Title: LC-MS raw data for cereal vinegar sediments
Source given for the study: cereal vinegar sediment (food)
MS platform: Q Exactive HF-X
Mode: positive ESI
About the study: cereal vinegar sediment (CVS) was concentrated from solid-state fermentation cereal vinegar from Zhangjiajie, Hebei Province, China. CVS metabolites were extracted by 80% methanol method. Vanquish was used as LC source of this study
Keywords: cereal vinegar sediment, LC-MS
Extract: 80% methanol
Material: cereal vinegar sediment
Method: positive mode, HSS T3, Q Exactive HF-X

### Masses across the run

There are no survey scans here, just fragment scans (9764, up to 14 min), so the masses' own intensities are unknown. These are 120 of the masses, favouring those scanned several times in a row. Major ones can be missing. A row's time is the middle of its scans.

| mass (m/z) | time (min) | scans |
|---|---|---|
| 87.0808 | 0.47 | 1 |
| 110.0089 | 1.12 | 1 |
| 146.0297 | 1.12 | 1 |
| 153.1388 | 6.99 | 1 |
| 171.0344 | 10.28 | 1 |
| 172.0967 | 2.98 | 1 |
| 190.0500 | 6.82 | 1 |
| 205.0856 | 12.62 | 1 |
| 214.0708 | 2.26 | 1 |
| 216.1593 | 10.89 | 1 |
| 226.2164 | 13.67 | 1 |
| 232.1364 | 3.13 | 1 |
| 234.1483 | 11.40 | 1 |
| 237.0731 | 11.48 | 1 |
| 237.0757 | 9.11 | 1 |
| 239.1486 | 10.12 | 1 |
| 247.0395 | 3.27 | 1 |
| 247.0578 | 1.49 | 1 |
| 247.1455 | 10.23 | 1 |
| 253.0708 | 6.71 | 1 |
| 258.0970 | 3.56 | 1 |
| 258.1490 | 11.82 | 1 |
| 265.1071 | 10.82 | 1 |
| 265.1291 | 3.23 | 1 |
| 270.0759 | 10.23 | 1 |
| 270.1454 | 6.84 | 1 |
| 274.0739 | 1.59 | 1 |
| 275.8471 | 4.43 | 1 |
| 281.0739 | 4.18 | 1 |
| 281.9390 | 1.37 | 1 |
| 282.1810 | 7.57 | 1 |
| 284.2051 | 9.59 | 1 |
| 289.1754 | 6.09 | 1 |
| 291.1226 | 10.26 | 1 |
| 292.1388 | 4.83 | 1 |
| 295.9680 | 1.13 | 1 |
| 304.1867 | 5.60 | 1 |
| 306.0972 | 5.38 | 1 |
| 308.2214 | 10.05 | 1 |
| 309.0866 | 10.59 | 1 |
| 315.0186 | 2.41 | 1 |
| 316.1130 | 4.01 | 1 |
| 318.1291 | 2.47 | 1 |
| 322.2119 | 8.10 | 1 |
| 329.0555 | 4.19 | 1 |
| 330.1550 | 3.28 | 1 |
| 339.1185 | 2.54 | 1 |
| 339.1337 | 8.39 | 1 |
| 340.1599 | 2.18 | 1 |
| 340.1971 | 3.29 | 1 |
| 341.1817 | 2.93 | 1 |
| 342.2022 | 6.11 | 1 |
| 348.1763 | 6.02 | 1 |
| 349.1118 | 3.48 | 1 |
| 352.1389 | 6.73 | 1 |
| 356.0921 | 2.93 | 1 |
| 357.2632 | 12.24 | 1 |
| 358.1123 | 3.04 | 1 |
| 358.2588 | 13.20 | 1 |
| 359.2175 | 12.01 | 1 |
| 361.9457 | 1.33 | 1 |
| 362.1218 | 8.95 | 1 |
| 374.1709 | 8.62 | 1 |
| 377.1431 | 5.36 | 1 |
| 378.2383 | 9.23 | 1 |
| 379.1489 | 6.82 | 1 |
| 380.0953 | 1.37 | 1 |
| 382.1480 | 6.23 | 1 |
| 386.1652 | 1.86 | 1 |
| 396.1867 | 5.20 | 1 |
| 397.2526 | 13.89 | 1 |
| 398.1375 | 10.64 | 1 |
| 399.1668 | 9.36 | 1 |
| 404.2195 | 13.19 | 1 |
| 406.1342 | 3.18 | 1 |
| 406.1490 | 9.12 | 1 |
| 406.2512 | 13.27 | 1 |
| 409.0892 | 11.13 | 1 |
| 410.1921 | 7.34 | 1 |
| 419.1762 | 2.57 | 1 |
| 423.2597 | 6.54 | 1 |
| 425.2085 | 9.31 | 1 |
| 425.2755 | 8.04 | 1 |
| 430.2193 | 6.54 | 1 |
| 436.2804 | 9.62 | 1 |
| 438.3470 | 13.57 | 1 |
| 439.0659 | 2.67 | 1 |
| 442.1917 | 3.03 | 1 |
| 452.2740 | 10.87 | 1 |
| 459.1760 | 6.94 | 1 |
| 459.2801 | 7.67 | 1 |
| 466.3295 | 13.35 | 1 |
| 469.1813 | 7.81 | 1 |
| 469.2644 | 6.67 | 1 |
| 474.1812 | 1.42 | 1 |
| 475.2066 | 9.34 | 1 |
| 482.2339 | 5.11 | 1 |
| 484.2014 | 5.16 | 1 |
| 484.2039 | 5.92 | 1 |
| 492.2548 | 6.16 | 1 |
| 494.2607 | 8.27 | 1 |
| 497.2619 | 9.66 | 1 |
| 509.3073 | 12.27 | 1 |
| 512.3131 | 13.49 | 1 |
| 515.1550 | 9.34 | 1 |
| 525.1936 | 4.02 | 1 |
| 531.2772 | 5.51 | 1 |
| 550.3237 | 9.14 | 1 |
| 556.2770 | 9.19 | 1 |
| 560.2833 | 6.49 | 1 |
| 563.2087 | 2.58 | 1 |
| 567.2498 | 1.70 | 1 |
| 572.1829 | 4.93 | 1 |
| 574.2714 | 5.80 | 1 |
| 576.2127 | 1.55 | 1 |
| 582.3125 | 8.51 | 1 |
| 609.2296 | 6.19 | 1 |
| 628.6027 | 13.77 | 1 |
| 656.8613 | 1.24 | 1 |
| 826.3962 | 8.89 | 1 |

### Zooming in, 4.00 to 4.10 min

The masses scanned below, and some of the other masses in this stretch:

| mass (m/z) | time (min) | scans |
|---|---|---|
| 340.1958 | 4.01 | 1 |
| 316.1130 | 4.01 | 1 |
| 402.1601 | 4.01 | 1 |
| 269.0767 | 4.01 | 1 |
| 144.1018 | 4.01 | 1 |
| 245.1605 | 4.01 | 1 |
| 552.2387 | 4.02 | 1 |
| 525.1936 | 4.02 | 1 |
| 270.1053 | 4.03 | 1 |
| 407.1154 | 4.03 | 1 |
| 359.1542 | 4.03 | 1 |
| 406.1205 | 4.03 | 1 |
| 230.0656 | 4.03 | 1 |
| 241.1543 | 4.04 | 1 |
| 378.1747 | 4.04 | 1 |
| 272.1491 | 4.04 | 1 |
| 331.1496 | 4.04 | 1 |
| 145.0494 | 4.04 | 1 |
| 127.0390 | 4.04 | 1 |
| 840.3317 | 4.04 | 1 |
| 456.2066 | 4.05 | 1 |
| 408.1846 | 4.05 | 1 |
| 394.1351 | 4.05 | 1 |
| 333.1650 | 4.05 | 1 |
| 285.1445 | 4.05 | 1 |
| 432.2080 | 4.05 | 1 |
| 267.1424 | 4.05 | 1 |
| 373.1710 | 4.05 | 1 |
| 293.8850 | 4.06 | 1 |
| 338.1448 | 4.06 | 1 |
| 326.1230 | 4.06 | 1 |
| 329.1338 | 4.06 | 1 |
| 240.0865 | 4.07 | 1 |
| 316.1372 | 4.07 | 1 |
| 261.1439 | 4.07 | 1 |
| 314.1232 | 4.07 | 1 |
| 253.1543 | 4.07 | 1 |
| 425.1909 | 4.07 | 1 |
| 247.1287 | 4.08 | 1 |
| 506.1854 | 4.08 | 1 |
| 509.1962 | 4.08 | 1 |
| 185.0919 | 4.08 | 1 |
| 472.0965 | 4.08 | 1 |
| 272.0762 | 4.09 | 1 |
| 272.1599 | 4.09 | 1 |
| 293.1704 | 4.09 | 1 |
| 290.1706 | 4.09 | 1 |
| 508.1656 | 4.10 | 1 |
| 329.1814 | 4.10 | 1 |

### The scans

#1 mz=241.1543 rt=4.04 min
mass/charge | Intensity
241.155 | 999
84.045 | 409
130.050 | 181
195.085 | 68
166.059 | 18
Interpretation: Fragments with one fitting formula: 130.050 C5H8NO3+, 84.045 C4H6NO+.

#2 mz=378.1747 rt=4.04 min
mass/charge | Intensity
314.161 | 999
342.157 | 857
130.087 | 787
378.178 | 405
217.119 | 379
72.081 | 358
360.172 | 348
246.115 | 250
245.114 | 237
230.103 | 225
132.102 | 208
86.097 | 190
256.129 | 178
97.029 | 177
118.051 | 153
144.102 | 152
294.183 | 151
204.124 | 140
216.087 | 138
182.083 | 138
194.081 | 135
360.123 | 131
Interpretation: Tentative composition C16H28NO9+. (p = 0.72).
Peak assignments:
- m/z 72.081 C4H10N+
- m/z 86.097 C5H12N+
- m/z 97.029 C5H5O2+
- m/z 118.051 C4H8NO3+
- m/z 130.087 C6H12NO2+
- m/z 132.102 C6H14NO2+
- m/z 144.102 C7H14NO2+
- m/z 182.083 C9H12NO3+ (loss of C7H16O6)
- m/z 204.124 C9H18NO4+ (loss of C7H10O5)
- m/z 216.087 C9H14NO5+ (loss of C7H14O4)
- m/z 230.103 C10H16NO5+ (loss of C6H12O4)
- m/z 314.161 C15H24NO6+ (loss of CH2O2 + H2O)
- m/z 342.157 C16H24NO7+ (loss of 2 H2O)
- m/z 378.178 precursor

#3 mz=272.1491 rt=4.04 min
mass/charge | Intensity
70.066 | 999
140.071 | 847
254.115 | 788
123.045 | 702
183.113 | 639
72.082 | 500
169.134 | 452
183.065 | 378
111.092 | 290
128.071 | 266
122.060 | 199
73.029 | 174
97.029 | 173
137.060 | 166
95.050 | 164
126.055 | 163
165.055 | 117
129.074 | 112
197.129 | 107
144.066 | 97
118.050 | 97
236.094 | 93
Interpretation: Tentative composition C13H22NO5+. (p = 0.72).
Peak assignments:
- m/z 70.066 C4H8N+
- m/z 72.082 C4H10N+
- m/z 73.029 C3H5O2+ (loss of C10H17NO3)
- m/z 95.050 C6H7O+ (loss of C7H15NO4)
- m/z 97.029 C5H5O2+ (loss of C8H17NO3)
- m/z 118.050 C4H8NO3+ (loss of C9H14O2)
- m/z 122.060 C7H8NO+ (loss of C6H14O4)
- m/z 123.045 C7H7O2+ (loss of C6H15NO3)
- m/z 126.055 C6H8NO2+ (loss of C7H14O3)
- m/z 128.071 C6H10NO2+ (loss of C7H12O3)
- m/z 137.060 C8H9O2+ (loss of C5H13NO3)
- m/z 140.071 C7H10NO2+ (loss of C6H12O3)
- m/z 144.066 C6H10NO3+ (loss of C7H12O2)
- m/z 183.065 C9H11O4+ (loss of C4H11NO)

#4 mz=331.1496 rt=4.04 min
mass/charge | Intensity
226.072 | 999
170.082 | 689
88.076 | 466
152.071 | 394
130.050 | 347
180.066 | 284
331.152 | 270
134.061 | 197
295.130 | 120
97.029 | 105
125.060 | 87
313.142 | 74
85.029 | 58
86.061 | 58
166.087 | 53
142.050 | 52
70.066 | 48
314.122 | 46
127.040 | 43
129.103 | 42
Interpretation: Ion formula C14H23N2O7+; adduct and structure open. (p = 0.98).
Peak assignments:
- m/z 70.066 C4H8N+
- m/z 85.029 C4H5O2+
- m/z 86.061 C4H8NO+
- m/z 88.076 C4H10NO+
- m/z 97.029 C5H5O2+
- m/z 125.060 C7H9O2+
- m/z 127.040 C6H7O3+
- m/z 129.103 C6H13N2O+
- m/z 130.050 C5H8NO3+
- m/z 134.061 C8H8NO+ (loss of C6H15NO6)
- m/z 142.050 C6H8NO3+ (loss of C8H15NO4)
- m/z 152.071 C8H10NO2+ (loss of C6H13NO5)
- m/z 166.087 C9H12NO2+ (loss of C5H11NO5)
- m/z 170.082 C8H12NO3+ (loss of C6H11NO4)
- m/z 180.066 C9H10NO3+ (loss of C5H13NO4)
- m/z 226.072 C10H12NO5+ (loss of C4H11NO2)
- m/z 295.130 C14H19N2O5+ (loss of 2 H2O)
- m/z 313.142 C14H21N2O6+ (loss of H2O)
- m/z 331.152 precursor

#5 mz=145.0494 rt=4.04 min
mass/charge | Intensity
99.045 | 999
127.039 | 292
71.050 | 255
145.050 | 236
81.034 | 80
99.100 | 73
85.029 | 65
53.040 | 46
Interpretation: Ion formula C6H9O4+; adduct and structure open. (p = 1.00).
Peak assignments:
- m/z 53.040 C4H5+ (loss of C2H4O4)
- m/z 71.050 C4H7O+ (loss of C2H2O3)
- m/z 81.034 C5H5O+ (loss of CH2O2 + H2O)
- m/z 85.029 C4H5O2+ (loss of C2H4O2)
- m/z 99.045 C5H7O2+ (loss of CH2O2)
- m/z 127.039 C6H7O3+ (loss of H2O)
- m/z 145.050 precursor

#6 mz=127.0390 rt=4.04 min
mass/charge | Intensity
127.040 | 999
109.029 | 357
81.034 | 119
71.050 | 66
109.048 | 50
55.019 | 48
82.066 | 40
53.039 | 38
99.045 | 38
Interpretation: Ion formula C6H7O3+; adduct and structure open. (p = 1.00).
Peak assignments:
- m/z 53.039 C4H5+ (loss of C2H2O3)
- m/z 55.019 C3H3O+ (loss of C3H4O2)
- m/z 71.050 C4H7O+ (loss of C2O2)
- m/z 81.034 C5H5O+ (loss of CH2O2)
- m/z 99.045 C5H7O2+ (loss of CO)
- m/z 109.029 C6H5O2+ (loss of H2O)
- m/z 127.040 precursor

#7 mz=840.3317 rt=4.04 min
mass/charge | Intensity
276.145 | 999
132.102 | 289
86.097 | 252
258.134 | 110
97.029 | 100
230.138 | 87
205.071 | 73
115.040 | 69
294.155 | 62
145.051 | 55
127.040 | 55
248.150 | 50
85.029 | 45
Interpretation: Fragments with one fitting formula: 145.051 C6H9O4+, 132.102 C6H14NO2+, 127.040 C6H7O3+, 115.040 C5H7O3+, 97.029 C5H5O2+, 86.097 C5H12N+.

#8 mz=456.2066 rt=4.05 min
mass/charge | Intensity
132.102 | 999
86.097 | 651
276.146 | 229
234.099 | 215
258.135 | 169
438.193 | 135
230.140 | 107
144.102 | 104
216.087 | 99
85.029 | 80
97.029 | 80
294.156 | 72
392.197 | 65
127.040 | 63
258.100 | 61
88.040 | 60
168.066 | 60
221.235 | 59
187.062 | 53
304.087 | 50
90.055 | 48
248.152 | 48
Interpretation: Ion formula C18H34NO12+; adduct and structure open. (p = 0.95).
Peak assignments:
- m/z 85.029 C4H5O2+
- m/z 86.097 C5H12N+
- m/z 88.040 C3H6NO2+
- m/z 90.055 C3H8NO2+
- m/z 97.029 C5H5O2+
- m/z 127.040 C6H7O3+
- m/z 132.102 C6H14NO2+
- m/z 144.102 C7H14NO2+
- m/z 168.066 C8H10NO3+
- m/z 187.062 C8H11O5+
- m/z 216.087 C9H14NO5+
- m/z 230.140 C11H20NO4+
- m/z 234.099 C9H16NO6+
- m/z 258.135 C12H20NO5+ (loss of C6H14O7)
- m/z 276.146 C12H22NO6+ (loss of C6H12O6)
- m/z 294.156 C12H24NO7+ (loss of C6H10O5)

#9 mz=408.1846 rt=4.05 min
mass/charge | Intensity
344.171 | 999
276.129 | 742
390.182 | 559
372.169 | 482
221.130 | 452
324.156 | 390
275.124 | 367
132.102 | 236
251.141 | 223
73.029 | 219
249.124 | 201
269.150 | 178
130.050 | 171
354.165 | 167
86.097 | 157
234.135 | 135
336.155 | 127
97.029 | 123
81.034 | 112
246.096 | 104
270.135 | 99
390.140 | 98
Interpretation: Losses from the precursor: CH2O2 + H2O to 344.171. Fragments with one fitting formula: 132.102 C6H14NO2+, 130.050 C5H8NO3+, 97.029 C5H5O2+, 86.097 C5H12N+, 81.034 C5H5O+, 73.029 C3H5O2+.

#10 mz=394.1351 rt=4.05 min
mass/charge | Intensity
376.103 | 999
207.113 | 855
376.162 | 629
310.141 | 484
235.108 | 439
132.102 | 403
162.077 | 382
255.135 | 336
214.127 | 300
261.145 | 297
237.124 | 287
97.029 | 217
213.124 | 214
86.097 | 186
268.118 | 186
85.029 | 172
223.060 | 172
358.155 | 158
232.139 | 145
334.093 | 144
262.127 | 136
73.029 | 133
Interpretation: Fragments with one fitting formula: 162.077 C6H12NO4+, 132.102 C6H14NO2+, 97.029 C5H5O2+, 86.097 C5H12N+, 85.029 C4H5O2+, 73.029 C3H5O2+.

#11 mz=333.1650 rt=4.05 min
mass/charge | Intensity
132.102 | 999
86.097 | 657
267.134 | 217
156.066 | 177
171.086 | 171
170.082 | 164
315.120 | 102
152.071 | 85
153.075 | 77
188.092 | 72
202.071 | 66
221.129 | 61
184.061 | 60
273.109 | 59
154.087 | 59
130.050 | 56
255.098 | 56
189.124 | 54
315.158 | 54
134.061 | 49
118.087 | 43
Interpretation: Tentative composition C14H25N2O7+. (p = 0.82).
Peak assignments:
- m/z 86.097 C5H12N+
- m/z 118.087 C5H12NO2+
- m/z 130.050 C5H8NO3+
- m/z 132.102 C6H14NO2+
- m/z 134.061 C8H8NO+
- m/z 152.071 C8H10NO2+ (loss of C6H15NO5)
- m/z 154.087 C8H12NO2+ (loss of C6H13NO5)
- m/z 156.066 C7H10NO3+ (loss of C7H15NO4)
- m/z 170.082 C8H12NO3+ (loss of C6H13NO4)
- m/z 184.061 C8H10NO4+ (loss of C6H15NO3)
- m/z 188.092 C8H14NO4+ (loss of C6H11NO3)
- m/z 189.124 C8H17N2O3+ (loss of C6H8O4)
- m/z 202.071 C8H12NO5+ (loss of C6H13NO2)
- m/z 221.129 C12H17N2O2+
- m/z 267.134 C13H19N2O4+
- m/z 273.109 C11H17N2O6+ (loss of C3H8O)

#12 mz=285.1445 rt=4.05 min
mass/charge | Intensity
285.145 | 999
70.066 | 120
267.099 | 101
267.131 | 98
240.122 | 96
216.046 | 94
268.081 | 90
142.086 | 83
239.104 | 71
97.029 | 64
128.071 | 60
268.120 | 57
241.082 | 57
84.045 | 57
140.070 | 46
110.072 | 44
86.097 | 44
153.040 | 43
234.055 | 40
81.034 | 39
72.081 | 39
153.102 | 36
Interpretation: Losses from the precursor: NH3 to 268.120, C2H6O to 239.104, C5H8O4 to 153.102. Fragments with one fitting formula: 142.086 C7H12NO2+, 110.072 C5H8N3+, 97.029 C5H5O2+, 86.097 C5H12N+, 84.045 C4H6NO+, 81.034 C5H5O+, 72.081 C4H10N+, 70.066 C4H8N+.

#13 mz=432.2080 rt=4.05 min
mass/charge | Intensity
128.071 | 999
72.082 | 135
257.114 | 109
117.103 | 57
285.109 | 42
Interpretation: Fragments with one fitting formula: 128.071 C6H10NO2+, 117.103 C5H13N2O+, 72.082 C4H10N+. Ranked ion formulas (unconfirmed): C17H30N5O8+, score 0.08.

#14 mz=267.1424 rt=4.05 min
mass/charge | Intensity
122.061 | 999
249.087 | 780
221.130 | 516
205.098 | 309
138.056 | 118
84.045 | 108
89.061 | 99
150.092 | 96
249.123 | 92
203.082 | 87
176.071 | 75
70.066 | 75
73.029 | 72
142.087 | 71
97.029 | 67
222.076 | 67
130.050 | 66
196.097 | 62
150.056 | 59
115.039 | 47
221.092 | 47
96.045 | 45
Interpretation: Fragments with one fitting formula: 142.087 C7H12NO2+, 130.050 C5H8NO3+, 97.029 C5H5O2+, 89.061 C4H9O2+, 84.045 C4H6NO+, 73.029 C3H5O2+, 70.066 C4H8N+.

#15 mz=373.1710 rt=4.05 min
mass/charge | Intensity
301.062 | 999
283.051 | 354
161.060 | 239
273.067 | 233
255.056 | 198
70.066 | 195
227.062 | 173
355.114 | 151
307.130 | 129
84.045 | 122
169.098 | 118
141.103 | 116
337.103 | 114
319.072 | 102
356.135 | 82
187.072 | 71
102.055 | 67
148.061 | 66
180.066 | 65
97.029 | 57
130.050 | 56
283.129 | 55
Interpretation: Fragments with one fitting formula: 169.098 C8H13N2O2+, 148.061 C5H10NO4+, 141.103 C7H13N2O+, 130.050 C5H8NO3+, 102.055 C4H8NO2+, 97.029 C5H5O2+, 84.045 C4H6NO+, 70.066 C4H8N+.

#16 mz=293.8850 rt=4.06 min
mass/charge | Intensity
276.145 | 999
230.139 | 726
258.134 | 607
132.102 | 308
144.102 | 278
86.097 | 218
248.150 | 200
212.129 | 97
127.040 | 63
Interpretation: Fragments with one fitting formula: 86.097 C5H12N+.

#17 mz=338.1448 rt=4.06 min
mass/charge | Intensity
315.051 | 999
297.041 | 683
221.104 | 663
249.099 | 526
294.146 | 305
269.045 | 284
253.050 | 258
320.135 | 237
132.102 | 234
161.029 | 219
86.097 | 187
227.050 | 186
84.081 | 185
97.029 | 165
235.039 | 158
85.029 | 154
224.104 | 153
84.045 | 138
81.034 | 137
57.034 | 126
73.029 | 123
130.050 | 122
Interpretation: Losses from the precursor: H2O to 320.135. Fragments with one fitting formula: 132.102 C6H14NO2+, 130.050 C5H8NO3+, 97.029 C5H5O2+, 86.097 C5H12N+, 85.029 C4H5O2+, 84.081 C5H10N+, 84.045 C4H6NO+, 81.034 C5H5O+, 73.029 C3H5O2+.

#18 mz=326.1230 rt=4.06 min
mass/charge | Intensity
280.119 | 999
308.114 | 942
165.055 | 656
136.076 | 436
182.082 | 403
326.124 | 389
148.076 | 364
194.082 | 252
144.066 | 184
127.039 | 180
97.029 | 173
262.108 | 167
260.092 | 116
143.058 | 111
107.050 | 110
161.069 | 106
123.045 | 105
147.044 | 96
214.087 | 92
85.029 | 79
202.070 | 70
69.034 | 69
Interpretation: Ion formula C15H20NO7+; adduct and structure open. (p = 1.00). Class: Carboxylic acids and derivatives.
Peak assignments:
- m/z 69.034 C4H5O+
- m/z 85.029 C4H5O2+
- m/z 97.029 C5H5O2+
- m/z 107.050 C7H7O+
- m/z 123.045 C7H7O2+
- m/z 127.039 C6H7O3+ (loss of C9H13NO4)
- m/z 136.076 C8H10NO+ (loss of C7H10O6)
- m/z 144.066 C6H10NO3+ (loss of C9H10O4)
- m/z 147.044 C9H7O2+ (loss of C6H13NO5)
- m/z 148.076 C9H10NO+ (loss of C6H10O6)
- m/z 165.055 C9H9O3+ (loss of C6H11NO4)
- m/z 182.082 C9H12NO3+ (loss of C6H8O4)
- m/z 194.082 C10H12NO3+ (loss of C5H8O4)
- m/z 214.087 C13H12NO2+
- m/z 260.092 C14H14NO4+
- m/z 262.108 C14H16NO4+ (loss of CH2O2 + H2O)
- m/z 280.119 C14H18NO5+ (loss of CH2O2)
- m/z 308.114 C15H18NO6+ (loss of H2O)
- m/z 326.124 precursor

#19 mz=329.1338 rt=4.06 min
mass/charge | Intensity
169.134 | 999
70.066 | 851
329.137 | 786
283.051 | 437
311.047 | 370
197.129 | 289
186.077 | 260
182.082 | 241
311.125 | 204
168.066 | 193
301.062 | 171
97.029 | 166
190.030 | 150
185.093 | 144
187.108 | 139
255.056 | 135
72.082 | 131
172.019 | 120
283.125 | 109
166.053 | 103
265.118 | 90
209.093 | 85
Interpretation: Losses from the precursor: H2O to 311.125. Fragments with one fitting formula: 169.134 C9H17N2O+, 168.066 C8H10NO3+, 97.029 C5H5O2+, 72.082 C4H10N+, 70.066 C4H8N+.

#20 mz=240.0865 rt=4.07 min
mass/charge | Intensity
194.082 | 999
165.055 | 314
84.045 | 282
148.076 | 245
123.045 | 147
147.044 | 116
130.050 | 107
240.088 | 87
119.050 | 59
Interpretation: Ion formula C11H14NO5+; adduct and structure open. (p = 1.00). Class: Carboxylic acids and derivatives.
Peak assignments:
- m/z 84.045 C4H6NO+ (loss of C7H8O4)
- m/z 119.050 C8H7O+ (loss of C3H7NO4)
- m/z 123.045 C7H7O2+ (loss of C4H7NO3)
- m/z 130.050 C5H8NO3+ (loss of C6H6O2)
- m/z 147.044 C9H7O2+ (loss of C2H7NO3)
- m/z 148.076 C9H10NO+ (loss of C2H4O4)
- m/z 165.055 C9H9O3+ (loss of C2H5NO2)
- m/z 194.082 C10H12NO3+ (loss of CH2O2)
- m/z 240.088 precursor

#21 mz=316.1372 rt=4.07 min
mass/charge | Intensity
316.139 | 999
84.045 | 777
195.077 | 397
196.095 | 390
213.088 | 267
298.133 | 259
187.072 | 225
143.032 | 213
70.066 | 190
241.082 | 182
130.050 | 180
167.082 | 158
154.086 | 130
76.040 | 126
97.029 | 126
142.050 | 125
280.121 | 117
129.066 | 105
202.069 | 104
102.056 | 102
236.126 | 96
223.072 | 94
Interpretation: Losses from the precursor: C6H10O5 to 154.086. Fragments with one fitting formula: 167.082 C8H11N2O2+, 130.050 C5H8NO3+, 129.066 C5H9N2O2+, 102.056 C4H8NO2+, 97.029 C5H5O2+, 84.045 C4H6NO+, 76.040 C2H6NO2+, 70.066 C4H8N+.

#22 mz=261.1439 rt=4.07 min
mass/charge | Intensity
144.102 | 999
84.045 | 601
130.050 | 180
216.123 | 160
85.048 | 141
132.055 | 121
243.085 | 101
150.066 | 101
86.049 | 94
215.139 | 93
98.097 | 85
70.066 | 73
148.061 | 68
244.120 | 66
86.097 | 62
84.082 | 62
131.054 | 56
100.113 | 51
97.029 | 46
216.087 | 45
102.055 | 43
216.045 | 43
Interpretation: Ion C11H21N2O5+, likely [M+H]+ of C11H20N2O5; structure open. (p = 0.87). Class: Carboxylic acids and derivatives.
Peak assignments:
- m/z 70.066 C4H8N+ (loss of C7H13NO5)
- m/z 84.045 C4H6NO+ (loss of C7H15NO4)
- m/z 84.082 C5H10N+ (loss of C6H11NO5)
- m/z 86.097 C5H12N+ (loss of C6H9NO5)
- m/z 97.029 C5H5O2+ (loss of C6H16N2O3)
- m/z 98.097 C6H12N+ (loss of C5H9NO5)
- m/z 100.113 C6H14N+ (loss of C5H7NO5)
- m/z 102.055 C4H8NO2+ (loss of C7H13NO3)
- m/z 130.050 C5H8NO3+ (loss of C6H13NO2)
- m/z 144.102 C7H14NO2+ (loss of C4H7NO3)
- m/z 148.061 C5H10NO4+ (loss of C6H11NO)
- m/z 216.087 C9H14NO5+ (loss of C2H7N)
- m/z 216.123 C10H18NO4+ (loss of CH3NO)
- m/z 244.120 C11H18NO5+ (loss of NH3)

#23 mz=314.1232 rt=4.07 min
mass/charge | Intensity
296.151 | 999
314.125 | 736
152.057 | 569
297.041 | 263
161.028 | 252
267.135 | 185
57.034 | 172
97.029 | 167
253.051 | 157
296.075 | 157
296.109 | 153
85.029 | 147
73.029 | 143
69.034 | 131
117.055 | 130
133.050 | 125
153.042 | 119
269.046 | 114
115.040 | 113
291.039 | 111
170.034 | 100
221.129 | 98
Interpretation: Tentative composition C14H20NO7+. This ion alone may not settle the call. Some main peaks are unassigned, so the spectrum may be mixed.

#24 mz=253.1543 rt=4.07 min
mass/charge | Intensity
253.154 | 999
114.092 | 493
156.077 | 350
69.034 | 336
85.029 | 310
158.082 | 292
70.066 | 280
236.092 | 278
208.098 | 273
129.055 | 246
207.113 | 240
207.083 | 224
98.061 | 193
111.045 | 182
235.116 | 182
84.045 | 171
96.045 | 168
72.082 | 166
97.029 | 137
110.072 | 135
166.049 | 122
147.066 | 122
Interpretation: Losses from the precursor: C2H7N to 208.098, C2H6O to 207.113. Fragments with one fitting formula: 158.082 C7H12NO3+, 129.055 C6H9O3+, 114.092 C6H12NO+, 111.045 C6H7O2+, 98.061 C5H8NO+, 97.029 C5H5O2+, 96.045 C5H6NO+, 85.029 C4H5O2+, 84.045 C4H6NO+, 72.082 C4H10N+, 70.066 C4H8N+, 69.034 C4H5O+.

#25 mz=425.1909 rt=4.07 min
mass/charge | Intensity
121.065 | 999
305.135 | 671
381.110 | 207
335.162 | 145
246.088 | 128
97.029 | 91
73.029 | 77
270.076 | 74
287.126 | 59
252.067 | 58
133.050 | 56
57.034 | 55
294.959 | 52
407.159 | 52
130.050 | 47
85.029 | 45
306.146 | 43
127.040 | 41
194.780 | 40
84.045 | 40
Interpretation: Fragments with one fitting formula: 121.065 C8H9O+, 97.029 C5H5O2+, 73.029 C3H5O2+.

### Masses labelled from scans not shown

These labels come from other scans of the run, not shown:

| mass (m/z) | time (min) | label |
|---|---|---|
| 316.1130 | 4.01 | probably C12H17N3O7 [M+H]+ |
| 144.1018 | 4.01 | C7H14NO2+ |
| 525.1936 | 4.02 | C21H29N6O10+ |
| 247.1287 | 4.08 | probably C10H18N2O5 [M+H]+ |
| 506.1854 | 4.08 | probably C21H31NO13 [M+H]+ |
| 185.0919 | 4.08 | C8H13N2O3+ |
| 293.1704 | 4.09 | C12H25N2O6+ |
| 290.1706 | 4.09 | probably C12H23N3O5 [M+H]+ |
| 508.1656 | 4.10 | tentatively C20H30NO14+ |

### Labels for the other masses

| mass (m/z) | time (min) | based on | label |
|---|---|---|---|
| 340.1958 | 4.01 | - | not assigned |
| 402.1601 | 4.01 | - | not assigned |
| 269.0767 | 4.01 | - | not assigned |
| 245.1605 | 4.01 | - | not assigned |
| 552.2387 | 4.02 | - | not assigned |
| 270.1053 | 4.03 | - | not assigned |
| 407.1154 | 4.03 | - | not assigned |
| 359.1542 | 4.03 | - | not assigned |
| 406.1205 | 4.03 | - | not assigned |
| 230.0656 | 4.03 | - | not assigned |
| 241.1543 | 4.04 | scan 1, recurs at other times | not assigned (perhaps background, or a peak's tail) |
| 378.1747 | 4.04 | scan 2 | tentatively C16H28NO9+ |
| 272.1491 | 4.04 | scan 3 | tentatively C13H22NO5+ |
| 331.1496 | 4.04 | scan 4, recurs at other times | C14H23N2O7+ (perhaps background, or a peak's tail) |
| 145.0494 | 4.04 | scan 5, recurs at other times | C6H9O4+ (perhaps background, or a peak's tail) |
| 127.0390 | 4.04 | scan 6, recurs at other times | C6H7O3+ (perhaps background, or a peak's tail) |
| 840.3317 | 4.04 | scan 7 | not assigned |
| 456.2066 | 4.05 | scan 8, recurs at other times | C18H34NO12+ (perhaps background, or a peak's tail) |
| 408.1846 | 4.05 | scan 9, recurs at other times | not assigned (perhaps background, or a peak's tail) |
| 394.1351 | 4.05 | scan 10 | not assigned |
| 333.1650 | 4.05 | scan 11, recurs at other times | tentatively C14H25N2O7+ (perhaps background, or a peak's tail) |
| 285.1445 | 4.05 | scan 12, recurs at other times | not assigned (perhaps background, or a peak's tail) |
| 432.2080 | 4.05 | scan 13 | not assigned |
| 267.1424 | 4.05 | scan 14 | not assigned |
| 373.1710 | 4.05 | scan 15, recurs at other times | not assigned (perhaps background, or a peak's tail) |
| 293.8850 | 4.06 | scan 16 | not assigned |
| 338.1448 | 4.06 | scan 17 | not assigned |
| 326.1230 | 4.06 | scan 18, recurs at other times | C15H20NO7+ (perhaps background, or a peak's tail) |
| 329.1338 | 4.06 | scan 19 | not assigned |
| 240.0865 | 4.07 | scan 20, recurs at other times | C11H14NO5+ (perhaps background, or a peak's tail) |
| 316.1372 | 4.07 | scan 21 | not assigned |
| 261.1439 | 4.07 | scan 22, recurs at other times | probably C11H20N2O5 [M+H]+ (perhaps background, or a peak's tail) |
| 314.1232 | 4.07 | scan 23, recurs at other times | tentatively C14H20NO7+ (the spectrum may be mixed) (perhaps background, or a peak's tail) |
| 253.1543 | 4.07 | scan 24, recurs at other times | not assigned (perhaps background, or a peak's tail) |
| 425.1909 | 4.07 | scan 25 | not assigned |
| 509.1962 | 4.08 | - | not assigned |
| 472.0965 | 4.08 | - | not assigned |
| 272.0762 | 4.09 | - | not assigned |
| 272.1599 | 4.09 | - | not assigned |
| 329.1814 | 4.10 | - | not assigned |